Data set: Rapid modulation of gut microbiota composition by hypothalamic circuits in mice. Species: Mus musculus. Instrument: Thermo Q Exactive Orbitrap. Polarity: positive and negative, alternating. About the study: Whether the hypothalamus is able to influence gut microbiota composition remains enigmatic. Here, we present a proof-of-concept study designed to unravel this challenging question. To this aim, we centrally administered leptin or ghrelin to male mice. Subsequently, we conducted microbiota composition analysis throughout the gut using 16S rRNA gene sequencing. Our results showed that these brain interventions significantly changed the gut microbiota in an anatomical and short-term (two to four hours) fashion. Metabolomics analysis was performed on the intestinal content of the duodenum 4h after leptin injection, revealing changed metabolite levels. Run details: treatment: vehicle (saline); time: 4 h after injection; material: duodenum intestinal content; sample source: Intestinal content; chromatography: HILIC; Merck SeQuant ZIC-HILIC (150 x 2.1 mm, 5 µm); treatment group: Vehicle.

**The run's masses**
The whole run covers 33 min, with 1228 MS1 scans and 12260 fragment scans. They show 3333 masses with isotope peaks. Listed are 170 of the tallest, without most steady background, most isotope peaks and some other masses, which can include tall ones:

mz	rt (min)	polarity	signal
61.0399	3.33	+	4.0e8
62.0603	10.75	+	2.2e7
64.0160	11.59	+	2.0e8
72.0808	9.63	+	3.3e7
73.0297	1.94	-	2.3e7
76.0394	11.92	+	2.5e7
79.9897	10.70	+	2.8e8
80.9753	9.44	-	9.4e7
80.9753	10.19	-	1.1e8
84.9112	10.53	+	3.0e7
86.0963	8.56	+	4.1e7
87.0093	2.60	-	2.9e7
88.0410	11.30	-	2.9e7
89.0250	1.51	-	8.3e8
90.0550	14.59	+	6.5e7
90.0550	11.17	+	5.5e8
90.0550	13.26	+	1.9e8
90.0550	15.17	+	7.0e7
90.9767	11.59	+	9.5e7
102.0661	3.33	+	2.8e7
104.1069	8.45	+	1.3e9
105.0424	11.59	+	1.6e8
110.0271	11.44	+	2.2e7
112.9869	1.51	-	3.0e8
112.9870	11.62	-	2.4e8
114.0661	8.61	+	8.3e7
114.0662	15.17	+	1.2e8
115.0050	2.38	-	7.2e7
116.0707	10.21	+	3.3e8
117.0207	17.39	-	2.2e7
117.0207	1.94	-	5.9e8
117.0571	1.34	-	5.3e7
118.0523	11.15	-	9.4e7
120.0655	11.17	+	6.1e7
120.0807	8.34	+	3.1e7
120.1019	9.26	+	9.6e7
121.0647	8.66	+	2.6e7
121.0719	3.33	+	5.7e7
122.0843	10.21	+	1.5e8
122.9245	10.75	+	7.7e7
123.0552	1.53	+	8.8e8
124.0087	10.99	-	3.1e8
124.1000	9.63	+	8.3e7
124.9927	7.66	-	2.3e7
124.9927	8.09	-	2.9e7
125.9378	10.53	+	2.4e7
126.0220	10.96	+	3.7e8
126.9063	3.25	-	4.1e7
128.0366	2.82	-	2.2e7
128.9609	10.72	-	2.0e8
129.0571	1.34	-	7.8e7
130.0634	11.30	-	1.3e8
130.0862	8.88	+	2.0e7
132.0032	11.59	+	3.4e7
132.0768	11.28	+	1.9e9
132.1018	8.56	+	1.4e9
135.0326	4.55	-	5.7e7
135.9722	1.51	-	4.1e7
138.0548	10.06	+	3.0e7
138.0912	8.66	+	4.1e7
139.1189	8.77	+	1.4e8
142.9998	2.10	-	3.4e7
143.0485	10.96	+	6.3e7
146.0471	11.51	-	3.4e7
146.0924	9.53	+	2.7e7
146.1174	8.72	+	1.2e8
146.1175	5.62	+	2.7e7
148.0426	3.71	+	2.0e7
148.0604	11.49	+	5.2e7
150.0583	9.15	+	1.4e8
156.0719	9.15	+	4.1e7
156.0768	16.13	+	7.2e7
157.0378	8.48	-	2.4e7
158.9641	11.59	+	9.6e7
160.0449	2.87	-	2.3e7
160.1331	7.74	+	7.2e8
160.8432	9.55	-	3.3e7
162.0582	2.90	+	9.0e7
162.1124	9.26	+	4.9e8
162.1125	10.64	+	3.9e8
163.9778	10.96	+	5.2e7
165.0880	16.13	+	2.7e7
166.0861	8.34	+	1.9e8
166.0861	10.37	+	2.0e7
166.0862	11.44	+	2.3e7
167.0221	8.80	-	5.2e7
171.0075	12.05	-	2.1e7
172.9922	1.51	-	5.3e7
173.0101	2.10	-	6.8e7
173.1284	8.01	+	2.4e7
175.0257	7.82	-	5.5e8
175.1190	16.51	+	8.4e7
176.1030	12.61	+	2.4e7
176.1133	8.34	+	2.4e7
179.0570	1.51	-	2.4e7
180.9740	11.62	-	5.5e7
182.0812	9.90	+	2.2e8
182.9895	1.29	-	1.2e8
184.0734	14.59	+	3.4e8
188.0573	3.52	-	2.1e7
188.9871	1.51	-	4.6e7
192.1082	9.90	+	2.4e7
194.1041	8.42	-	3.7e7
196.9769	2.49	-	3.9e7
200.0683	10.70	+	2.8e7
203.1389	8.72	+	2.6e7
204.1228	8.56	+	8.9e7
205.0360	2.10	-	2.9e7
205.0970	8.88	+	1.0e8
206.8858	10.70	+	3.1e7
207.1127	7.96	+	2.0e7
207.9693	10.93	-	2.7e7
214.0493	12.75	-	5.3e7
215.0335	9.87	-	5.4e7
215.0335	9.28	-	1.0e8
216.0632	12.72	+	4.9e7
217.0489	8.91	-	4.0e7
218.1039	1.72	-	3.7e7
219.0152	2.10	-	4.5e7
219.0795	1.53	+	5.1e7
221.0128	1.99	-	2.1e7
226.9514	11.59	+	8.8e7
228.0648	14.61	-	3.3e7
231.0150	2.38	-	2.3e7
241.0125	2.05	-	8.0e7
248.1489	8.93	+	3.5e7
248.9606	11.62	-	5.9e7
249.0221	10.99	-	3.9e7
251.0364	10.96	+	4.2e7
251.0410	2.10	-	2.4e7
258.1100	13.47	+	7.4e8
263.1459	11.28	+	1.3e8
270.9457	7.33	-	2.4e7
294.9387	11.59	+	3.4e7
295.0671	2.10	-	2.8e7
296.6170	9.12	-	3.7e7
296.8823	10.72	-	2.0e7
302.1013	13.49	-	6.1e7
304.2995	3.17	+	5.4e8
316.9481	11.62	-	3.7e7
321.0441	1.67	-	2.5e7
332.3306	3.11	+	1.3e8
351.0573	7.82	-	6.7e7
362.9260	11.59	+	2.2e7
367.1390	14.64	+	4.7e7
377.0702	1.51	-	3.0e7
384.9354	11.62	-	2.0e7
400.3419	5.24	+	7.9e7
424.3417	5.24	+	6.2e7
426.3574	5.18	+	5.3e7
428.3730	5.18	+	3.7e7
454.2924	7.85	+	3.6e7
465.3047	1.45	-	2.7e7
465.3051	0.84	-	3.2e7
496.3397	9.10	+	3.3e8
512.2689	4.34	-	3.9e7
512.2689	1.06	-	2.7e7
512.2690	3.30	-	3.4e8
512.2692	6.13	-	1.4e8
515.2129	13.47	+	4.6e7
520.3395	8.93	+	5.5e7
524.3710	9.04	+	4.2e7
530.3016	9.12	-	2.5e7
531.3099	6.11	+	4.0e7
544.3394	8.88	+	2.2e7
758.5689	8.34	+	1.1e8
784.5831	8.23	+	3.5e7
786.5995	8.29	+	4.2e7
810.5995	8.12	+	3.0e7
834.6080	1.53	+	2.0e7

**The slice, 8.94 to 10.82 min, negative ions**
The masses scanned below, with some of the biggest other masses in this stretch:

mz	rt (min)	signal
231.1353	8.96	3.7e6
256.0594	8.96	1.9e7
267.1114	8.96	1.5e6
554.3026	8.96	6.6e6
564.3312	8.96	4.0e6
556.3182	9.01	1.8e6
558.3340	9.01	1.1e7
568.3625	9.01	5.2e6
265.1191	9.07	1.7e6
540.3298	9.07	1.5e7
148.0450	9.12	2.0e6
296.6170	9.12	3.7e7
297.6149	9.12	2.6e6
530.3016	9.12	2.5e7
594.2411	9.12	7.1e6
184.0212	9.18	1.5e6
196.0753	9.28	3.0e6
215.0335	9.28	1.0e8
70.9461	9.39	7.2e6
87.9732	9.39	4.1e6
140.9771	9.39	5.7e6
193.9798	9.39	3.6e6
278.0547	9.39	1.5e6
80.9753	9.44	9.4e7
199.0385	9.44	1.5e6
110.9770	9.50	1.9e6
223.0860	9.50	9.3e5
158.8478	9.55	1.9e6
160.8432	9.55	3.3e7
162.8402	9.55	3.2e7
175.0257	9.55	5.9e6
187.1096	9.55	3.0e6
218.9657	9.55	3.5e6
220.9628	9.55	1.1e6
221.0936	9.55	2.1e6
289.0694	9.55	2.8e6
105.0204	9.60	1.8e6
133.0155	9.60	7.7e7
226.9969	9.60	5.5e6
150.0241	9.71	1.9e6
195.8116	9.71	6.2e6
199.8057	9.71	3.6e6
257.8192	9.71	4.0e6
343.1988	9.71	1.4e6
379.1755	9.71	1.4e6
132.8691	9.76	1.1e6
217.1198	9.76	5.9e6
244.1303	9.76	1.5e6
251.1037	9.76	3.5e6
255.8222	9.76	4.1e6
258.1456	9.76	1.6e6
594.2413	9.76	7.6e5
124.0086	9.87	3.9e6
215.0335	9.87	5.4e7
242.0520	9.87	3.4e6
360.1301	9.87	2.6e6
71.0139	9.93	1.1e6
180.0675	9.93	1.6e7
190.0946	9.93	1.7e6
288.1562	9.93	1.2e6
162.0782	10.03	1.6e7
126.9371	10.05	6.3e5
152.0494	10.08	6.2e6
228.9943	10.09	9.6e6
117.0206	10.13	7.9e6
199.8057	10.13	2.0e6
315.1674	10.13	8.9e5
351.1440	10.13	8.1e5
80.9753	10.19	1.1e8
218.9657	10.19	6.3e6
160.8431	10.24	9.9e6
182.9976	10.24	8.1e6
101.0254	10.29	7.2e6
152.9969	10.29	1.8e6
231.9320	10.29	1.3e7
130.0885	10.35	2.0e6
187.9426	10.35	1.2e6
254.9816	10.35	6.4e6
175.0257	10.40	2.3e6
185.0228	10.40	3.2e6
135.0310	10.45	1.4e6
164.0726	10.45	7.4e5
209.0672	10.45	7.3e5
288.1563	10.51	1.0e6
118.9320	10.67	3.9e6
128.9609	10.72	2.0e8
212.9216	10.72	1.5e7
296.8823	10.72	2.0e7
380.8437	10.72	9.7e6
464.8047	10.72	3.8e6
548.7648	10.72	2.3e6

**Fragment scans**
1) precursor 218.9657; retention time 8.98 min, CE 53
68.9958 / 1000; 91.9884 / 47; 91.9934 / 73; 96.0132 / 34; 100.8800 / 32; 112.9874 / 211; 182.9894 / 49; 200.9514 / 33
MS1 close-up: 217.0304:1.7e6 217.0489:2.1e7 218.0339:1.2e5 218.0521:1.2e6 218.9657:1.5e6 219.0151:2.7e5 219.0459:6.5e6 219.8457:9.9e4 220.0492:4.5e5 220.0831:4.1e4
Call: Likely formula C3H2F6O2 ([M+Cl]-, ion C3H2ClF6O2-). (p = 0.84) The spectrum may be mixed.
Annotated peaks: 68.9958: CF3- | 182.9894: C3HF6O2- loss of HCl
Candidates for C3H2F6O2 [M+Cl]-, with the chance of each: 1,1,1,3,3,3-hexafluoropropane-2,2-diol, OC(O)(C(F)(F)F)C(F)(F)F (57%) | none of these (43%)

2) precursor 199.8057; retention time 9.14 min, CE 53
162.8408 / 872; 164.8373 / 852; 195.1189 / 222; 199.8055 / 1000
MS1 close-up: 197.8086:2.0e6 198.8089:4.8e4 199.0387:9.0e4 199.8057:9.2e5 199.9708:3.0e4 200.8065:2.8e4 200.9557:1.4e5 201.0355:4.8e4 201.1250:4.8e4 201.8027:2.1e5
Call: Likely inorganic or metal-containing ion. A better scan would help confirm this. (p = 0.72)

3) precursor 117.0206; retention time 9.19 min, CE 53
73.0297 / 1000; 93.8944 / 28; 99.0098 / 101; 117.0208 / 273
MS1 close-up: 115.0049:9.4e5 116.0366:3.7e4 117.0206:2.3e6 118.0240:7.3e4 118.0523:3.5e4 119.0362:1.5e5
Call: Ion formula probably C5HN4-. Another ion of the same compound would help confirm this.

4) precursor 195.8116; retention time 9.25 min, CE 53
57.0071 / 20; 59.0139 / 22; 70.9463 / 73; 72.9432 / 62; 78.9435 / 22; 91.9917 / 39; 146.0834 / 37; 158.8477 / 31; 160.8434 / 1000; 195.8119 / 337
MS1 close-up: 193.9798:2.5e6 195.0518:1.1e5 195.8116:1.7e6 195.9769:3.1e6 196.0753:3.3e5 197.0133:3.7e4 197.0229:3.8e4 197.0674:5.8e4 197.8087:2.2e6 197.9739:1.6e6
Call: Likely inorganic or metal-containing ion. (p = 0.80) The spectrum may be mixed.

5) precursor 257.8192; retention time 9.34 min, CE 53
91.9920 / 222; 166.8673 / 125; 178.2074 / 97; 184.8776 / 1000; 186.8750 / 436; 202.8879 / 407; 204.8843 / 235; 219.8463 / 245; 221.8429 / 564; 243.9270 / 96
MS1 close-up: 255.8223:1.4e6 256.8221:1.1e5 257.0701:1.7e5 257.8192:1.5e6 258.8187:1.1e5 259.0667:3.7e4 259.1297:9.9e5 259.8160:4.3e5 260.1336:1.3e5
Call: Likely inorganic or metal-containing ion. (p = 0.80)

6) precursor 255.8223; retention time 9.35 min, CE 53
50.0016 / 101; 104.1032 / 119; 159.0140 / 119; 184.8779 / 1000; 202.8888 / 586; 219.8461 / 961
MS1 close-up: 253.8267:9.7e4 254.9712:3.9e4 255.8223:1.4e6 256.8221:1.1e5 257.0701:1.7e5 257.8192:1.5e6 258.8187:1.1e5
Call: Likely inorganic or metal-containing ion. (p = 0.80)

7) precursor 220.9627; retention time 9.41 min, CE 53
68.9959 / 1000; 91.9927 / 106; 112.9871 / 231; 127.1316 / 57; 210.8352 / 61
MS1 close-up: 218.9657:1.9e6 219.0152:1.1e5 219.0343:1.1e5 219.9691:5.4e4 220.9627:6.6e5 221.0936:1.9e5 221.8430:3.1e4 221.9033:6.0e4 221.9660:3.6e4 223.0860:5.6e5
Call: Ion formula probably C3H2ClF6O2-. What was isolated is the M+2 isotope of that ion. (p = 0.53)

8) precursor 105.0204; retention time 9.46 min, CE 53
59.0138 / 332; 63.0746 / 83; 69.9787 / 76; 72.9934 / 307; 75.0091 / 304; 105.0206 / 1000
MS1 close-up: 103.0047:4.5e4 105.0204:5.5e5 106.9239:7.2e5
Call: Neutral losses: CH2O to 75.0091, CH4O to 72.9934. Small ions: 75.0091 C2H3O3-, 72.9934 C2HO3-, 59.0138 C2H3O2-.

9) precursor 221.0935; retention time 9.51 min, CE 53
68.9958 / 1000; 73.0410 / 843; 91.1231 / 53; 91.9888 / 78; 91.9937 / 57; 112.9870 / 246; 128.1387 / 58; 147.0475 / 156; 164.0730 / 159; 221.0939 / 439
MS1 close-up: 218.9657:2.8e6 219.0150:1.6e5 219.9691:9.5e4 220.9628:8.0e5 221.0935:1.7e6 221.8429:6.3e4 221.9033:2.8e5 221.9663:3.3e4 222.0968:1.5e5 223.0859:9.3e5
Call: Ion formula probably C11H13N2O3-.

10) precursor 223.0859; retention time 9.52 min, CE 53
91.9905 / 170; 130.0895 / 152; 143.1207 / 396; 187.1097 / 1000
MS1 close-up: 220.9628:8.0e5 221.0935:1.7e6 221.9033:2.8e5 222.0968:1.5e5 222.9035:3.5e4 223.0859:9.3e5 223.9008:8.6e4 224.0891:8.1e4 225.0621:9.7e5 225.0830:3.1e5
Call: [M+Cl]- of C8H16N2O3; a weak lead is Gly-Ile, CCC(C)C(NC(=O)CN)C(=O)O or something close to it. (p = 0.61). Likely class: Carboxylic acids and derivatives.
Annotated peaks: 91.9905: C2H3ClNO- | 187.1097: C8H15N2O3- loss of HCl
Candidates for C8H16N2O3 [M+Cl]-, with the chance of each: Gly-Ile, CCC(C)C(NC(=O)CN)C(=O)O (37%) | Gly-Leu, CC(C)CC(NC(=O)CN)C(=O)O (21%) | none of these (42%)

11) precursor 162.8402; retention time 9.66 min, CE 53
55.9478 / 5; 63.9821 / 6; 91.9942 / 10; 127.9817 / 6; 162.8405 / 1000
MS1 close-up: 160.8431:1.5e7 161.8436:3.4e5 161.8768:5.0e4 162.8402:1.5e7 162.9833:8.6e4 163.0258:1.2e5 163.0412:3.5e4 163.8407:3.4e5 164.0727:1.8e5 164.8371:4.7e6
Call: Likely inorganic or metal-containing ion. (p = 0.65)

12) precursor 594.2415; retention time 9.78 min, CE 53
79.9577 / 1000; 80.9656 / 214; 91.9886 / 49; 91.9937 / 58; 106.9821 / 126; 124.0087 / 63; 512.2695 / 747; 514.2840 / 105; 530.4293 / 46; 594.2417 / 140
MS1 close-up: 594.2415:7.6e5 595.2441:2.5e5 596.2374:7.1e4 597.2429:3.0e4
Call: Ion formula probably C26H44NO10S2-. (p = 0.64). Likely class: Steroids and steroid derivatives.
Annotated peaks: 80.9656: HO3S- | 512.2695: C26H42NO7S- loss of H2O3S | 514.2840: C26H44NO7S- loss of SO3 | 594.2417: precursor

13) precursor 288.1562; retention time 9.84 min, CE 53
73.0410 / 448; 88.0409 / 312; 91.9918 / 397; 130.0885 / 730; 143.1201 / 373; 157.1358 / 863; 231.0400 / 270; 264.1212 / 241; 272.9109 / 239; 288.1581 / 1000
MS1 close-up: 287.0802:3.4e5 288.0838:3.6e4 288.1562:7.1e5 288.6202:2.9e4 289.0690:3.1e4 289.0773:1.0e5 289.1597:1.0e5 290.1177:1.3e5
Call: Likely formula C12H23N3O5 ([M-H]-, ion C12H22N3O5-).

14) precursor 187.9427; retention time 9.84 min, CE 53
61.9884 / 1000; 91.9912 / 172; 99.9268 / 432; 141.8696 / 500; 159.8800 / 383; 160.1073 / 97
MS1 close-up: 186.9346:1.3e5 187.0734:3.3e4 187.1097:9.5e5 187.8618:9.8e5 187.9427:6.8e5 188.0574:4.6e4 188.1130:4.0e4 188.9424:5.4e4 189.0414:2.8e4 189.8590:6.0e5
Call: Likely inorganic or metal-containing ion. (p = 0.80) The spectrum may be mixed.

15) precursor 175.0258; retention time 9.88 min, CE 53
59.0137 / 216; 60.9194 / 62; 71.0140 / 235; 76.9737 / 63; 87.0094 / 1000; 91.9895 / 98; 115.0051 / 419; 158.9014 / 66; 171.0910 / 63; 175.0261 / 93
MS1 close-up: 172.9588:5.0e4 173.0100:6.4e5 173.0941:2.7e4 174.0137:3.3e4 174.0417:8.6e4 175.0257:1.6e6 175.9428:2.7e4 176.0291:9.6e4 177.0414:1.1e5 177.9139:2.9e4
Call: The ion at 87.0094 would be the monomer if this is a proton-bound dimer. Neutral losses: C2H4O2 to 115.0051. Small ions: 71.0140 C3H3O2-, 59.0137 C2H3O2-.

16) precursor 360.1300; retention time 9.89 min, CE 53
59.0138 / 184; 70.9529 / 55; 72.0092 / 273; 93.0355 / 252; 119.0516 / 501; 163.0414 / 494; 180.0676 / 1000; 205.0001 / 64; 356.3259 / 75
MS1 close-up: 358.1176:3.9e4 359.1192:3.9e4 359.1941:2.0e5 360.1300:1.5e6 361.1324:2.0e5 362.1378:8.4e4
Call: Neutral losses: C6H12O6 to 180.0676. Small ions: 72.0092 C2H2NO2-, 59.0138 C2H3O2-.

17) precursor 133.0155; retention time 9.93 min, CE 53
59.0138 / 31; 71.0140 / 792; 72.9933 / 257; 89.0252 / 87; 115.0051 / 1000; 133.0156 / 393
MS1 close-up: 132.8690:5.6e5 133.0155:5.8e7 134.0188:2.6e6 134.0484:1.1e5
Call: Ion formula probably C5HN4O-. A better scan would help confirm this.

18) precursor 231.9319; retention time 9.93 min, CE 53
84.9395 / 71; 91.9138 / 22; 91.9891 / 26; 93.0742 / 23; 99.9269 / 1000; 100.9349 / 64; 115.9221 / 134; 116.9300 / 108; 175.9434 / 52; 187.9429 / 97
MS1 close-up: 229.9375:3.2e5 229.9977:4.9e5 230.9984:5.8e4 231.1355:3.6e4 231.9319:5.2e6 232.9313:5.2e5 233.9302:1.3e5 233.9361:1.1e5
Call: Likely inorganic or metal-containing ion. (p = 0.80)

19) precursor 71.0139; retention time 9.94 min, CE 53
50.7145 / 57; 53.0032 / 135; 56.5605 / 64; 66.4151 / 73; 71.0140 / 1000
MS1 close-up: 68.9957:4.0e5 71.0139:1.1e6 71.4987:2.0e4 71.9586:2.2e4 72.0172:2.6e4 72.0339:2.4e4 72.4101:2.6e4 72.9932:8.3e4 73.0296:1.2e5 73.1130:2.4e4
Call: Ion formula probably C3H3O2-. A better scan would help confirm this.

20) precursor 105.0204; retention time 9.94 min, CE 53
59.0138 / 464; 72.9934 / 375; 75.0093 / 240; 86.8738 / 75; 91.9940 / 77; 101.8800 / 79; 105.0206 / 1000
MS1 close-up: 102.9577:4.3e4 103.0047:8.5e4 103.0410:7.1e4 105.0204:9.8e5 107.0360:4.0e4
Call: Neutral losses: CH2O to 75.0093, CH4O to 72.9934. Small ions: 75.0093 C2H3O3-, 72.9934 C2HO3-, 59.0138 C2H3O2-.

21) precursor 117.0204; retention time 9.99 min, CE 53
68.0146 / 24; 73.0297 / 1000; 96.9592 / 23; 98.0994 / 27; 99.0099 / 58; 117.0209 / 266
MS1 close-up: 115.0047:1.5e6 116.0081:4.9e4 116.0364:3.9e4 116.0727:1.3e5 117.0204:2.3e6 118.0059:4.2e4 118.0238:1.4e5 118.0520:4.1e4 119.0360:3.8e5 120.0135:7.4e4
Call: Neutral losses: CO2 to 73.0297. Small ions: 73.0297 C3H5O2-.

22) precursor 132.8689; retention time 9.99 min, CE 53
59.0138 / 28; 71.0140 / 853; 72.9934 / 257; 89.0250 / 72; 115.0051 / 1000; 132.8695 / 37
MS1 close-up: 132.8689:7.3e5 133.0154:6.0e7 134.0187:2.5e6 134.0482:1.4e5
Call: Unassigned. The spectrum may be mixed.

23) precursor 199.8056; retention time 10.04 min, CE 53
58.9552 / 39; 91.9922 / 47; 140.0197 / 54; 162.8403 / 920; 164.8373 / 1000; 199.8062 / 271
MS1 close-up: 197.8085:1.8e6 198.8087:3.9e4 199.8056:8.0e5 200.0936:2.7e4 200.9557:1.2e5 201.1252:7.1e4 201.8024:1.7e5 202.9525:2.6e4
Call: Likely inorganic or metal-containing ion. (p = 0.65)

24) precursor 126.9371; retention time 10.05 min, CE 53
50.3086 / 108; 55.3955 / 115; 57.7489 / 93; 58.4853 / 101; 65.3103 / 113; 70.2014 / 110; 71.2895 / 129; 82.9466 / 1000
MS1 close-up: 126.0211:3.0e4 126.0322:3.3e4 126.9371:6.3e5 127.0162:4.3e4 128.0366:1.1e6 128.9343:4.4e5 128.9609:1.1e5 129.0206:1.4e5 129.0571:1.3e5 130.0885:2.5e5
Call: Likely inorganic or metal-containing ion. A better scan would help confirm this. (p = 0.77)

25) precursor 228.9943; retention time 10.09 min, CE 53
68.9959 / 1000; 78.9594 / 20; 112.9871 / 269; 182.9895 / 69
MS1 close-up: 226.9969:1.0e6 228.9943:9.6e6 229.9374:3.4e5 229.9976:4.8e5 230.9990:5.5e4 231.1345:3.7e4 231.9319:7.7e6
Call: Ion formula probably C4H3F6O4-. (p = 0.84).
Annotated peaks: 68.9959: CF3- | 182.9895: C3HF6O2- loss of CH2O2

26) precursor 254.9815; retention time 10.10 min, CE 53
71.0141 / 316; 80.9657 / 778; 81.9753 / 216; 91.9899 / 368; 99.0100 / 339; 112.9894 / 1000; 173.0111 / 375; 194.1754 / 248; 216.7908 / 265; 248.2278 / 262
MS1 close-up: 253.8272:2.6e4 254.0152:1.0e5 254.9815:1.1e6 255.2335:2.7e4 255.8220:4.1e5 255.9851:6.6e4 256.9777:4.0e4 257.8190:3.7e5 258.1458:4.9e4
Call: Ion formula probably C6H7O9S-.

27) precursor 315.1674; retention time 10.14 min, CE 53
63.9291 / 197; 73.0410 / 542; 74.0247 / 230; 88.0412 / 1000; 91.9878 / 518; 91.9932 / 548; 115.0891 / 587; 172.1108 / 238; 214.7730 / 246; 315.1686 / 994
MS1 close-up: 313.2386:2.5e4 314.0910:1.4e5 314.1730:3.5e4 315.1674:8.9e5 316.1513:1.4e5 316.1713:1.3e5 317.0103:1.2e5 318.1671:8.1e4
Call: Ion formula probably C13H23N4O5-. The call may need more than this one scan.

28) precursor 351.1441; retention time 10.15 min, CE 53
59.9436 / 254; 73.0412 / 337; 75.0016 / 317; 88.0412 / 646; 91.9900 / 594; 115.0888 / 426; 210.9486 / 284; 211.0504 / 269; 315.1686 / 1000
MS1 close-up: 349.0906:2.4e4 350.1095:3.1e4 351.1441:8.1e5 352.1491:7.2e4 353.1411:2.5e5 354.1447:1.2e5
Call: Likely formula C13H24N4O5 ([M+Cl]-, ion C13H24ClN4O5-). (p = 0.85).
Annotated peaks: 73.0412: C2H5N2O- | 75.0016: C3H4Cl- | 88.0412: C3H6NO2- | 115.0888: C5H11N2O- | 315.1686: C13H23N4O5- loss of HCl
Candidates for C13H24N4O5 [M+Cl]-, with the chance of each: CC(NC(=O)C(C)NC(=O)C(NC(=O)CN)C(C)C)C(=O)O (in silico) (7%) | CC(NC(=O)C(C)NC(=O)CNC(=O)C(N)C(C)C)C(=O)O (5%) | none of these (88%)

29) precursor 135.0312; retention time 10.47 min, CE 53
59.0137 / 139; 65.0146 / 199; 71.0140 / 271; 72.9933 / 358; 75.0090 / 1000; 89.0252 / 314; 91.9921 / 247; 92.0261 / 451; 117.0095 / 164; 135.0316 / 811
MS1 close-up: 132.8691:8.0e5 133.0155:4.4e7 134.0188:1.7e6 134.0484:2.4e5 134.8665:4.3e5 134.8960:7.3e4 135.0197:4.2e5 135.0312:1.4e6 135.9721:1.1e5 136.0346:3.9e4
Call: Composition C5H3N4O-; not identified further.

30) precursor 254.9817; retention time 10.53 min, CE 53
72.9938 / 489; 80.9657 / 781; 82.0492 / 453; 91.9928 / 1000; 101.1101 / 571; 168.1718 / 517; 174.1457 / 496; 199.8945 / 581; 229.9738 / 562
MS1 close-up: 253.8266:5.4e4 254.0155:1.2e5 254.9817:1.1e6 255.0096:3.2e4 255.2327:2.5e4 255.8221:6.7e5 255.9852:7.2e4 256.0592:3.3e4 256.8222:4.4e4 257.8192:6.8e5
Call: Ion formula probably C6H7O9S-. A better scan would help confirm this.

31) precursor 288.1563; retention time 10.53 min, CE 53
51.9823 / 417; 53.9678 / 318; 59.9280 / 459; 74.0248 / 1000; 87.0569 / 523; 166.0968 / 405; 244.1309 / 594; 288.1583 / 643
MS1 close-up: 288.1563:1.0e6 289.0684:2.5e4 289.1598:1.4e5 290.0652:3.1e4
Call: Ion formula probably C12H22N3O5-. (p = 0.81).
Annotated peaks: 74.0248: C2H4NO2- | 87.0569: C3H7N2O- | 244.1309: C10H18N3O4- loss of C2H4O | 288.1583: precursor
Candidates for C12H23N3O5 [M-H]-, with the chance of each: Ile-Thr-Gly, CCC(C)C(N)C(=O)NC(C(=O)NCC(=O)O)C(C)O (13%) | Thr-Ile-Gly, CCC(C)C(NC(=O)C(N)C(C)O)C(=O)NCC(=O)O (5%) | none of these (82%)

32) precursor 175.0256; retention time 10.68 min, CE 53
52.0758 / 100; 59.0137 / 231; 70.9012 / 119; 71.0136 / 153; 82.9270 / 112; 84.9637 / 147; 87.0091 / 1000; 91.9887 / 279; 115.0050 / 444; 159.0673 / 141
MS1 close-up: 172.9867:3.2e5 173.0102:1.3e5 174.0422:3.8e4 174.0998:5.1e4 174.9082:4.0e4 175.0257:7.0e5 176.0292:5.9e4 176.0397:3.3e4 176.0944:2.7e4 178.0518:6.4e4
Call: The ion at 87.0091 would be the monomer if this is a proton-bound dimer. Neutral losses: C2H4O2 to 115.0050. Small ions: 87.0091 C3H3O3-, 71.0136 C3H3O2-, 59.0137 C2H3O2-.

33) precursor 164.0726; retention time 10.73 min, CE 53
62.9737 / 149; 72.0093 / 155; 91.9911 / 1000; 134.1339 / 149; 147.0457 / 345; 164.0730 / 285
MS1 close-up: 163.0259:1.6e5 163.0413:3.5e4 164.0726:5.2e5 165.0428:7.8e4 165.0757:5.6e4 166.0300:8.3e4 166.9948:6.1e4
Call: Neutral losses: NH3 to 147.0457. Small ions: 72.0093 C2H2NO2-.

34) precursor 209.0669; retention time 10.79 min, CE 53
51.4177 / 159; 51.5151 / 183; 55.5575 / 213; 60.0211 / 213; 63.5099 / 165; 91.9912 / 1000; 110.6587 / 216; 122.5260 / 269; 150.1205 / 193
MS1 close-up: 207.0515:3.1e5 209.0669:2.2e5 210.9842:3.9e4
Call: Ion formula probably C7H13O7-. Much of the strong signal is not assigned to this ion.

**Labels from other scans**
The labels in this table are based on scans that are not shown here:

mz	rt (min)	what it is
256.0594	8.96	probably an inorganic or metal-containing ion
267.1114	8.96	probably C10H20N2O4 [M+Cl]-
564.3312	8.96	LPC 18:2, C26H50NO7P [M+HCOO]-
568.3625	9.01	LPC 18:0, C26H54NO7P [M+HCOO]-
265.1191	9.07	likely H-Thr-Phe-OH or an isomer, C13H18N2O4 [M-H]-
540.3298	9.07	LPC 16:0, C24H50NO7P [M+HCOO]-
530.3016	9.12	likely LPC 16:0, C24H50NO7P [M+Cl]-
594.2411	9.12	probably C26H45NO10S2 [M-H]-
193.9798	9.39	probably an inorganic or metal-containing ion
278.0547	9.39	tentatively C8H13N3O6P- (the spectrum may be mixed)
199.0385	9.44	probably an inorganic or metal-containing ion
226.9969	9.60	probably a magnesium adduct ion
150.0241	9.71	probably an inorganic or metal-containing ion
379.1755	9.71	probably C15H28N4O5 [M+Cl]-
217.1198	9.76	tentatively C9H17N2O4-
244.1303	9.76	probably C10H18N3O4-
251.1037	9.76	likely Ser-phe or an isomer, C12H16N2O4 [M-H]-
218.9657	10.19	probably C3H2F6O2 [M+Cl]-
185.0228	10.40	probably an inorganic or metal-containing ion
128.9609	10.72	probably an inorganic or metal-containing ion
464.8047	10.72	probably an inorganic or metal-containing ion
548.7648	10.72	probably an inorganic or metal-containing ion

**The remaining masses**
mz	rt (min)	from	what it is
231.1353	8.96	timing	probably [M-H]- of the molecule that gives 267.1114 (C10H20N2O4)
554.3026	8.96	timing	probably [M+Cl]- of the molecule that gives 564.3312 (LPC 18:2)
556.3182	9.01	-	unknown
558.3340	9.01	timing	probably [M+Cl]- of the molecule that gives 568.3625 (LPC 18:0)
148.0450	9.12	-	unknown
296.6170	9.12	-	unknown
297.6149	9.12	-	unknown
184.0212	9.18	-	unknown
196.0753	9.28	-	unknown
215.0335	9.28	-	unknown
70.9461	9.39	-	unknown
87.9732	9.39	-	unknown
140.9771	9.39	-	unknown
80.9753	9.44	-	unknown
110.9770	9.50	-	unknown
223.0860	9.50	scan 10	tentatively Gly-Ile or an isomer, C8H16N2O3 [M+Cl]-
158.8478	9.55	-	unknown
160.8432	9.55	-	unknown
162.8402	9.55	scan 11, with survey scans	probably an isotope peak of 160.8432
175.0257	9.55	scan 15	unknown
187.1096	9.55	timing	probably [M-H]- of the molecule that gives 223.0860 (tentatively Gly-Ile or an isomer)
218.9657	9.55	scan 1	probably C3H2F6O2 [M+Cl]- (the spectrum may be mixed)
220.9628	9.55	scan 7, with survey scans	probably an isotope peak of 218.9657
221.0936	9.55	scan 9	tentatively C11H13N2O3-
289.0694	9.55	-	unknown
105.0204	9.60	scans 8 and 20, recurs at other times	unknown (perhaps background, or a peak's tail)
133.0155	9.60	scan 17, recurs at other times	tentatively C5HN4O- (perhaps background, or a peak's tail)
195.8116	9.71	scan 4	probably an inorganic or metal-containing ion
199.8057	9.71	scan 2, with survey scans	probably an isotope peak of 197.8087
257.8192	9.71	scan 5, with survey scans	probably an isotope peak of 255.8222
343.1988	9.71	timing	probably [M-H]- of the molecule that gives 379.1755 (C15H28N4O5)
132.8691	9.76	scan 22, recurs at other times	unknown (perhaps background, or a peak's tail)
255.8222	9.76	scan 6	probably an inorganic or metal-containing ion
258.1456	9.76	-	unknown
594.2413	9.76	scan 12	tentatively C26H44NO10S2-
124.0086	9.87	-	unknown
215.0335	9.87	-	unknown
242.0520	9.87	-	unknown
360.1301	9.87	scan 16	unknown
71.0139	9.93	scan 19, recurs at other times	tentatively C3H3O2- (perhaps background, or a peak's tail)
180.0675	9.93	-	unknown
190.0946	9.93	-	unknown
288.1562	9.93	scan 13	probably C12H23N3O5 [M-H]-
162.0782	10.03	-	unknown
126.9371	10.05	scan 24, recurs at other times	probably an inorganic or metal-containing ion (perhaps background, or a peak's tail)
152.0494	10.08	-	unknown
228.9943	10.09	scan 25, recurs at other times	tentatively C4H3F6O4- (perhaps background, or a peak's tail)
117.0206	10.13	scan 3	tentatively C5HN4-
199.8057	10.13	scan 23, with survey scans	probably an isotope peak of 197.8086
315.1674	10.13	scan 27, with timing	probably [M-H]- of the molecule that gives 351.1440 (C13H24N4O5)
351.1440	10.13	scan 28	probably C13H24N4O5 [M+Cl]-
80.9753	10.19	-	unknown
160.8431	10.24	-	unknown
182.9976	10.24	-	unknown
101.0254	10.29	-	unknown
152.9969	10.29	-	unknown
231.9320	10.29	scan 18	probably an inorganic or metal-containing ion
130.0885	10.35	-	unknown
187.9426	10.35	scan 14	probably an inorganic or metal-containing ion
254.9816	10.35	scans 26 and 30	tentatively C6H7O9S-
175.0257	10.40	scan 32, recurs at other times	unknown (perhaps background, or a peak's tail)
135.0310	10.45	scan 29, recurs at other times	probably C5H3N4O- (perhaps background, or a peak's tail)
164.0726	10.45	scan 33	unknown
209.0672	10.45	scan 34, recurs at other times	tentatively C7H13O7- (the spectrum may be mixed) (perhaps background, or a peak's tail)
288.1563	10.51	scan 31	tentatively C12H22N3O5-
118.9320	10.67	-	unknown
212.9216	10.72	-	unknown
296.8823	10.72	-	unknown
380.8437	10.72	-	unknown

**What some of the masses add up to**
- At 8.96 min, 2 masses probably come from one molecule, LPC 18:2 (C26H50NO7P): 564.3312 [M+HCOO]- and 554.3026 [M+Cl]-.
- At 8.96 min, 2 masses probably come from one molecule, C10H20N2O4: 267.1114 [M+Cl]- and 231.1353 [M-H]-.
- At 9.01 min, 2 masses probably come from one molecule, LPC 18:0 (C26H54NO7P): 568.3625 [M+HCOO]- and 558.3340 [M+Cl]-.
- At 9.50 min, 2 masses probably come from one molecule, tentatively Gly-Ile or an isomer (C8H16N2O3): 223.0860 [M+Cl]- and 187.1096 [M-H]-.
- At 9.71 min, 2 masses probably come from one molecule, C15H28N4O5: 379.1755 [M+Cl]- and 343.1988 [M-H]-.
- At 10.13 min, 2 masses probably come from one molecule, C13H24N4O5: 351.1440 [M+Cl]- and 315.1674 [M-H]-.